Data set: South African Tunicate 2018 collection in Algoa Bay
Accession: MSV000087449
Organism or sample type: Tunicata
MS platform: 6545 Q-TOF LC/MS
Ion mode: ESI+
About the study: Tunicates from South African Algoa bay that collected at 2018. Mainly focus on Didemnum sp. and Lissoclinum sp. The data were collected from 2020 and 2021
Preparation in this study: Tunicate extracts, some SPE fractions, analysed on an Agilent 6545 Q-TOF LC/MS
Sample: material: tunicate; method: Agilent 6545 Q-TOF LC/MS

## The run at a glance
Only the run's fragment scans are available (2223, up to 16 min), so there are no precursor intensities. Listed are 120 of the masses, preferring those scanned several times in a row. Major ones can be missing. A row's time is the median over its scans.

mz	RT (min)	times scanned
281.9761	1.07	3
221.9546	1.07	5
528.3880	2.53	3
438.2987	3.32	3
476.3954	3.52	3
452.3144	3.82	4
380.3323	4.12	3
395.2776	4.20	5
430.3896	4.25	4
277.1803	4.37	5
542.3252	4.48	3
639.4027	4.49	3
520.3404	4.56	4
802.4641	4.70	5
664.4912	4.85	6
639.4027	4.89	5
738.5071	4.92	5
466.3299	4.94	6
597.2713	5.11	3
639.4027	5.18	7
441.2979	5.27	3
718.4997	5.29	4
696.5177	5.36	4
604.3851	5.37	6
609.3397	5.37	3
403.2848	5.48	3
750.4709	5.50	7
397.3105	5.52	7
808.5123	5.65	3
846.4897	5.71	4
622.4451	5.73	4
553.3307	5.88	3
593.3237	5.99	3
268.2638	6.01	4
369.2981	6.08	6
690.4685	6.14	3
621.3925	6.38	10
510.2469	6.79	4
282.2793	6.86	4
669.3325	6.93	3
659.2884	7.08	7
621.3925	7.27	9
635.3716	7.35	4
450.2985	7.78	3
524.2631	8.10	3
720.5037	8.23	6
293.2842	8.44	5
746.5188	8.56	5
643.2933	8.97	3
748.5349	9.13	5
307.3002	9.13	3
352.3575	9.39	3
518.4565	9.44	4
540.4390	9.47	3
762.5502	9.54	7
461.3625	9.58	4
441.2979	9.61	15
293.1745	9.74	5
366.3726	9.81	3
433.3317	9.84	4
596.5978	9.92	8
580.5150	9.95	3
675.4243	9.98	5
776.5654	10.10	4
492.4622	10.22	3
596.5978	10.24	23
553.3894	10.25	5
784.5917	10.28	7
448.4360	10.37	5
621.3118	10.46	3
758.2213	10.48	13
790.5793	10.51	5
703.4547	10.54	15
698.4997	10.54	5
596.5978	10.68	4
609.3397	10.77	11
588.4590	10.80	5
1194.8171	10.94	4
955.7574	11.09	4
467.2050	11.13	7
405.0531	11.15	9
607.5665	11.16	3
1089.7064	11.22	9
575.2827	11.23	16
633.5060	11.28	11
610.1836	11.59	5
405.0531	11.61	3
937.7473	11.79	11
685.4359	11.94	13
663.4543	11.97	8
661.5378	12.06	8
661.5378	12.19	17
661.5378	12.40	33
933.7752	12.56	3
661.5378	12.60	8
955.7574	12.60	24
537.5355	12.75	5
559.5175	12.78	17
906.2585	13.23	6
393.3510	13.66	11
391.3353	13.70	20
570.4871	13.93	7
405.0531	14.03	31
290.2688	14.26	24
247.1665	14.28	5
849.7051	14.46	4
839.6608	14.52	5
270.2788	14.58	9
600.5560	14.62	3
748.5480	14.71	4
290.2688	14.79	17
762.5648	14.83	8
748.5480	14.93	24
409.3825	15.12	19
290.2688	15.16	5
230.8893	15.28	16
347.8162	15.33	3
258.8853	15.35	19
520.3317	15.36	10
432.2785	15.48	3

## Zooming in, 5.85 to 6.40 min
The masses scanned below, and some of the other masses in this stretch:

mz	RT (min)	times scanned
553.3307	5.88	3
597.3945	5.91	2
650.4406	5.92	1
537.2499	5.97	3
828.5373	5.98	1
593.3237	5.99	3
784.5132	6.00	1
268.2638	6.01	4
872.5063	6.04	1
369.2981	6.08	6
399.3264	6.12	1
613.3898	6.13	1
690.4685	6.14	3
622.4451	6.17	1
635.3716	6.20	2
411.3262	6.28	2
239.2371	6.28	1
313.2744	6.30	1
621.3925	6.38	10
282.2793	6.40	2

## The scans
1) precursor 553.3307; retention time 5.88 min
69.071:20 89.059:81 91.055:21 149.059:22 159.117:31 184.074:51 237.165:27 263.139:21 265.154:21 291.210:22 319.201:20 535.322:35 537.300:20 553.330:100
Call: Neutral losses: H2O to 535.322. By mass alone: 159.117 C12H15+, 91.055 C7H7+, 89.059 C4H9O2+. Possible markers: 91.055 (benzyl or tropylium), 89.059 (polyethylene glycol unit).

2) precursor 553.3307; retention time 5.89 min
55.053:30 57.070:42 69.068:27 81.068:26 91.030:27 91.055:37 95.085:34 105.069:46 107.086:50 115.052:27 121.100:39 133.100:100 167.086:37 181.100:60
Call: By mass alone: 121.100 C9H13+, 107.086 C8H11+, 105.069 C8H9+, 95.085 C7H11+, 91.055 C7H7+, 57.070 C4H9+. Possible markers: 91.055 (benzyl or tropylium).

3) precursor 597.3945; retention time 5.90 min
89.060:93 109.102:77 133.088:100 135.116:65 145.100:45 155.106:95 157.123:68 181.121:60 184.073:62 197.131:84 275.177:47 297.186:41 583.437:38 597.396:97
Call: By mass alone: 157.123 C9H17O2+, 145.100 C11H13+, 135.116 C10H15+, 109.102 C8H13+, 89.060 C4H9O2+. Possible markers: 89.060 (polyethylene glycol unit).

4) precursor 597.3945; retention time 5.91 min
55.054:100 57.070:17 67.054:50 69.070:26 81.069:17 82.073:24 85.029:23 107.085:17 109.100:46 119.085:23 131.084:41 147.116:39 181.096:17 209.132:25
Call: By mass alone: 147.116 C11H15+, 119.085 C9H11+, 107.085 C8H11+, 85.029 C4H5O2+, 81.069 C6H9+, 69.070 C5H9+, 67.054 C5H7+, 57.070 C4H9+, 55.054 C4H7+.

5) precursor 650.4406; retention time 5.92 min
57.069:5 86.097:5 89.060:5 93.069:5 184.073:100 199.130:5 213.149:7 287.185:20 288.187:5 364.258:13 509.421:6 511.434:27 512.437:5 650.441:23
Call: Best ion formula, uncertain: C33H65NO9P+. Confidence 0.74. Class: Glycerophospholipids.
Fragment ions:
  57.069 C4H9+
  86.097 C5H12N+
  93.069 C7H9+
  213.149 C12H21O3+
  287.185 C15H27O5+
  509.421 C31H57O5+
  511.434 C31H59O5+
  650.441 C33H65NO9P+ (precursor)

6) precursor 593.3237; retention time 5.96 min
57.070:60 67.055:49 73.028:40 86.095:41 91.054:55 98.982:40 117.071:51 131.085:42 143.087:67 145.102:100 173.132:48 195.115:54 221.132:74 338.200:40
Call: By mass alone: 173.132 C13H17+, 145.102 C11H13+, 131.085 C10H11+, 91.054 C7H7+, 73.028 C3H5O2+, 67.055 C5H7+, 57.070 C4H9+. Possible markers: 91.054 (benzyl or tropylium).

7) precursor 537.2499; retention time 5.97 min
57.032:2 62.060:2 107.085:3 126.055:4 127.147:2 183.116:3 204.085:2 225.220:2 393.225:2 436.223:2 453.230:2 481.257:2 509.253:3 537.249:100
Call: Neutral losses: CO to 509.253. By mass alone: 126.055 C6H8NO2+, 107.085 C8H11+, 62.060 C2H8NO+.

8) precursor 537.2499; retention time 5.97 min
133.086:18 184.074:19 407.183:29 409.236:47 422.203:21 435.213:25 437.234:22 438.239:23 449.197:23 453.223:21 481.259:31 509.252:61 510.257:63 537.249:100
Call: By mass alone: 133.086 C6H13O3+. Possible markers: 133.086 (polyethylene glycol unit).

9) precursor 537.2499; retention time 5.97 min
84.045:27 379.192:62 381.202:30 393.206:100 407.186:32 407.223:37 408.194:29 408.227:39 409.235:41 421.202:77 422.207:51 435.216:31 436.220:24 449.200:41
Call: By mass alone: 84.045 C4H6NO+. Possible markers: 84.045 (glutamate or glutamine fragment).

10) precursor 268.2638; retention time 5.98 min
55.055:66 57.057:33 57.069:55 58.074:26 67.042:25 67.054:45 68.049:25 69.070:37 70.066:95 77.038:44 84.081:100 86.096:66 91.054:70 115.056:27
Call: Best ion formula, uncertain: C17H34NO+. Confidence 0.54.
Fragment ions:
  55.055 C4H7+
  57.069 C4H9+
  67.054 C5H7+
  68.049 C4H6N+
  69.070 C5H9+
  70.066 C4H8N+
  77.038 C6H5+
  84.081 C5H10N+
  86.096 C5H12N+
  91.054 C7H7+

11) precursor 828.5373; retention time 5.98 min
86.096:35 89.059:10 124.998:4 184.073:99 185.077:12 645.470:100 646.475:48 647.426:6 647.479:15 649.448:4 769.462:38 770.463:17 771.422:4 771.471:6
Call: Best ion formula, uncertain: C42H80NNaO11P+. This ion alone may not settle the call. Confidence 0.85.
Fragment ions:
  86.096 C5H12N+
  769.462 C39H71NaO11P+

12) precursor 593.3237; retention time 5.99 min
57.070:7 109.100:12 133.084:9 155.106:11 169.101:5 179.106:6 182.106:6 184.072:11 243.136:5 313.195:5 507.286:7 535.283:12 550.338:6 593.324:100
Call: By mass alone: 169.101 C13H13+, 109.100 C8H13+, 57.070 C4H9+.

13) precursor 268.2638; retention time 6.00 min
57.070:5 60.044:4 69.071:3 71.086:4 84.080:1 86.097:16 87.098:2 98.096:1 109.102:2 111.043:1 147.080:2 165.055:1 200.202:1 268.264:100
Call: Likely formula C17H33NO ([M+H]+, ion C17H34NO+). Confidence 0.80.
Fragment ions:
  57.070 C4H9+
  60.044 C2H6NO+
  69.071 C5H9+
  71.086 C5H11+
  84.080 C5H10N+
  86.097 C5H12N+
  98.096 C6H12N+
  109.102 C8H13+
  200.202 C12H26NO+
  268.264 C17H34NO+ (precursor)

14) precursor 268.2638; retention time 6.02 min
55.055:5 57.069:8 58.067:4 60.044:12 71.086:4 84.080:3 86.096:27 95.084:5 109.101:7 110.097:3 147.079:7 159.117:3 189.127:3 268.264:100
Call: Likely formula C17H33NO ([M+H]+, ion C17H34NO+). Confidence 0.77.
Fragment ions:
  57.069 C4H9+
  60.044 C2H6NO+
  71.086 C5H11+
  84.080 C5H10N+
  86.096 C5H12N+
  109.101 C8H13+
  110.097 C7H12N+
  268.264 C17H34NO+ (precursor)

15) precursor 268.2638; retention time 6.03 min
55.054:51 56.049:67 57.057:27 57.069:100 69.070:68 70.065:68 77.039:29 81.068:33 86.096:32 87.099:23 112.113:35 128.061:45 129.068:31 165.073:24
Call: Likely formula C17H33NO ([M+H]+, ion C17H34NO+). Confidence 0.72.
Fragment ions:
  55.054 C4H7+
  56.049 C3H6N+
  57.069 C4H9+
  69.070 C5H9+
  70.065 C4H8N+
  77.039 C6H5+
  86.096 C5H12N+
  112.113 C7H14N+

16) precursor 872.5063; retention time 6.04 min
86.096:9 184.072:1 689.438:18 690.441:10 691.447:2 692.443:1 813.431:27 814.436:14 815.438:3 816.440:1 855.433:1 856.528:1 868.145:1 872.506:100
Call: Best ion formula, uncertain: C46H76NNaO11P+. Confidence 0.73.
Fragment ions:
  86.096 C5H12N+
  813.431 C43H67NaO11P+
  814.436 C43H68NaO11P+•
  872.506 C46H76NNaO11P+ (precursor)

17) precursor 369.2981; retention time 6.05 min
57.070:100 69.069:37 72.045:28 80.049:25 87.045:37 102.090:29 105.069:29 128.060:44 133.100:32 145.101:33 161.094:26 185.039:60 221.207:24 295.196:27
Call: By mass alone: 145.101 C11H13+, 105.069 C8H9+, 80.049 C5H6N+, 72.045 C3H6NO+, 69.069 C5H9+, 57.070 C4H9+.

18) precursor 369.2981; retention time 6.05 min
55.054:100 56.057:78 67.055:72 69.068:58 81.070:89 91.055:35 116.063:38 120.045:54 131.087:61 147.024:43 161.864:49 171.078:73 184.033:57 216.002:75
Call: By mass alone: 91.055 C7H7+, 81.070 C6H9+, 67.055 C5H7+, 55.054 C4H7+. Possible markers: 91.055 (benzyl or tropylium).

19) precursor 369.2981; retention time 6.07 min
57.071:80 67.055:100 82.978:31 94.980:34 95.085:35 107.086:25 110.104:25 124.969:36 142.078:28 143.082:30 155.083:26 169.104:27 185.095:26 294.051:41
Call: By mass alone: 107.086 C8H11+, 95.085 C7H11+, 67.055 C5H7+.

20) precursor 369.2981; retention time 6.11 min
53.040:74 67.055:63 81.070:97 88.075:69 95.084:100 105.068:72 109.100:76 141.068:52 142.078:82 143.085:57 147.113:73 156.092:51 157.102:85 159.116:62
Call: By mass alone: 157.102 C12H13+, 143.085 C11H11+, 109.100 C8H13+, 88.075 C4H10NO+, 81.070 C6H9+.

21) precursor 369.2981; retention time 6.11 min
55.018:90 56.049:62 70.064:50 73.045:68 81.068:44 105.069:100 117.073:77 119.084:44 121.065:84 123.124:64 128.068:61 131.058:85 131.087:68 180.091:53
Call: By mass alone: 121.065 C8H9O+, 105.069 C8H9+, 56.049 C3H6N+, 55.018 C3H3O+.

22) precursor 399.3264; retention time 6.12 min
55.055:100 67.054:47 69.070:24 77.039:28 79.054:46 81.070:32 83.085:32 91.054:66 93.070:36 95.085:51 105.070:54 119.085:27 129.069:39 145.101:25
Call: Best ion formula, uncertain: C27H43O2+. Confidence 0.57.
Fragment ions:
  55.055 C4H7+
  67.054 C5H7+
  69.070 C5H9+
  77.039 C6H5+
  79.054 C6H7+
  81.070 C6H9+
  83.085 C6H11+
  91.054 C7H7+
  93.070 C7H9+
  95.085 C7H11+
  105.070 C8H9+
  119.085 C9H11+
  129.069 C10H9+
  145.101 C11H13+

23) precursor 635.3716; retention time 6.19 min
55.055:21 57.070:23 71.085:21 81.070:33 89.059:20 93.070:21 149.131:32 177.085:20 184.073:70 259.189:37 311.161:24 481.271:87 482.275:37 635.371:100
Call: By mass alone: 93.070 C7H9+, 81.070 C6H9+, 71.085 C5H11+, 57.070 C4H9+, 55.055 C4H7+.

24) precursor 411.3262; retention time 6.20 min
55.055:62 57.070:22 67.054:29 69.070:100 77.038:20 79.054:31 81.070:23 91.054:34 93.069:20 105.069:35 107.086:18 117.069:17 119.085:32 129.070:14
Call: Composition C28H43O2+; not identified further. Confidence 1.00.
Fragment ions:
  55.055 C4H7+
  57.070 C4H9+
  67.054 C5H7+
  69.070 C5H9+
  77.038 C6H5+
  79.054 C6H7+
  81.070 C6H9+
  91.054 C7H7+
  93.069 C7H9+
  105.069 C8H9+
  107.086 C8H11+
  119.085 C9H11+
  129.070 C10H9+

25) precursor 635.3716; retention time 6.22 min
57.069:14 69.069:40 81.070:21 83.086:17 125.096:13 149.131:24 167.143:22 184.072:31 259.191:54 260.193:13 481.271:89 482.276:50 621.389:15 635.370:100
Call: By mass alone: 167.143 C11H19O+, 83.086 C6H11+, 81.070 C6H9+, 69.069 C5H9+, 57.069 C4H9+.

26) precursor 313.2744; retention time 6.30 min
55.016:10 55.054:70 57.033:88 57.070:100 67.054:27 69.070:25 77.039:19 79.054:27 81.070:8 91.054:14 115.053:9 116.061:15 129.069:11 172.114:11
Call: Composition C19H37O3+; not identified further. Confidence 1.00.
Ranked candidates for C19H36O3 [M+H]+:
  9% Glycidyl Palmitate, CCCCCCCCCCCCCCCC(=O)OCC1CO1
  91% something else
Fragment ions:
  55.054 C4H7+
  57.033 C3H5O+
  57.070 C4H9+
  67.054 C5H7+
  69.070 C5H9+
  77.039 C6H5+
  79.054 C6H7+
  81.070 C6H9+
  91.054 C7H7+

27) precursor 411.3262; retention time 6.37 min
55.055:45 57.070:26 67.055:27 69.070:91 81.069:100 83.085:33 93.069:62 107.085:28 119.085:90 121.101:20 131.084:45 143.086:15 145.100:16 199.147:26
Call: Best ion formula, uncertain: C28H43O2+. Confidence 0.82.
Fragment ions:
  55.055 C4H7+
  57.070 C4H9+
  67.055 C5H7+
  69.070 C5H9+
  81.069 C6H9+
  83.085 C6H11+
  93.069 C7H9+
  107.085 C8H11+
  119.085 C9H11+
  121.101 C9H13+
  143.086 C11H11+

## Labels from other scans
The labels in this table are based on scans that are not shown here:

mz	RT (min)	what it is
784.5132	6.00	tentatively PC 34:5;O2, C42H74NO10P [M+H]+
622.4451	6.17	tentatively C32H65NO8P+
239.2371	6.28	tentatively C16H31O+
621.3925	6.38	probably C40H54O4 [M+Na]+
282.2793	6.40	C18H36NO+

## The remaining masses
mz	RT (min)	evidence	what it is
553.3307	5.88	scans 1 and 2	unassigned
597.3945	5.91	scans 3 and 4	unassigned
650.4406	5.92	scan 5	tentatively C33H65NO9P+
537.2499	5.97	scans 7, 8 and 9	unassigned
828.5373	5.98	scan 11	tentatively C42H80NNaO11P+
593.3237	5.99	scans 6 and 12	unassigned
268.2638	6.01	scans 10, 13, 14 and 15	probably C17H33NO [M+H]+
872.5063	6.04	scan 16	tentatively C46H76NNaO11P+
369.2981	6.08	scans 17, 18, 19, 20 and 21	unassigned
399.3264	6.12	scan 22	tentatively C27H43O2+
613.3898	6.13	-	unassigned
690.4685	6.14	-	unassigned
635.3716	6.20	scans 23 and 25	unassigned
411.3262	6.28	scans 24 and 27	C28H43O2+
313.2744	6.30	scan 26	C19H37O3+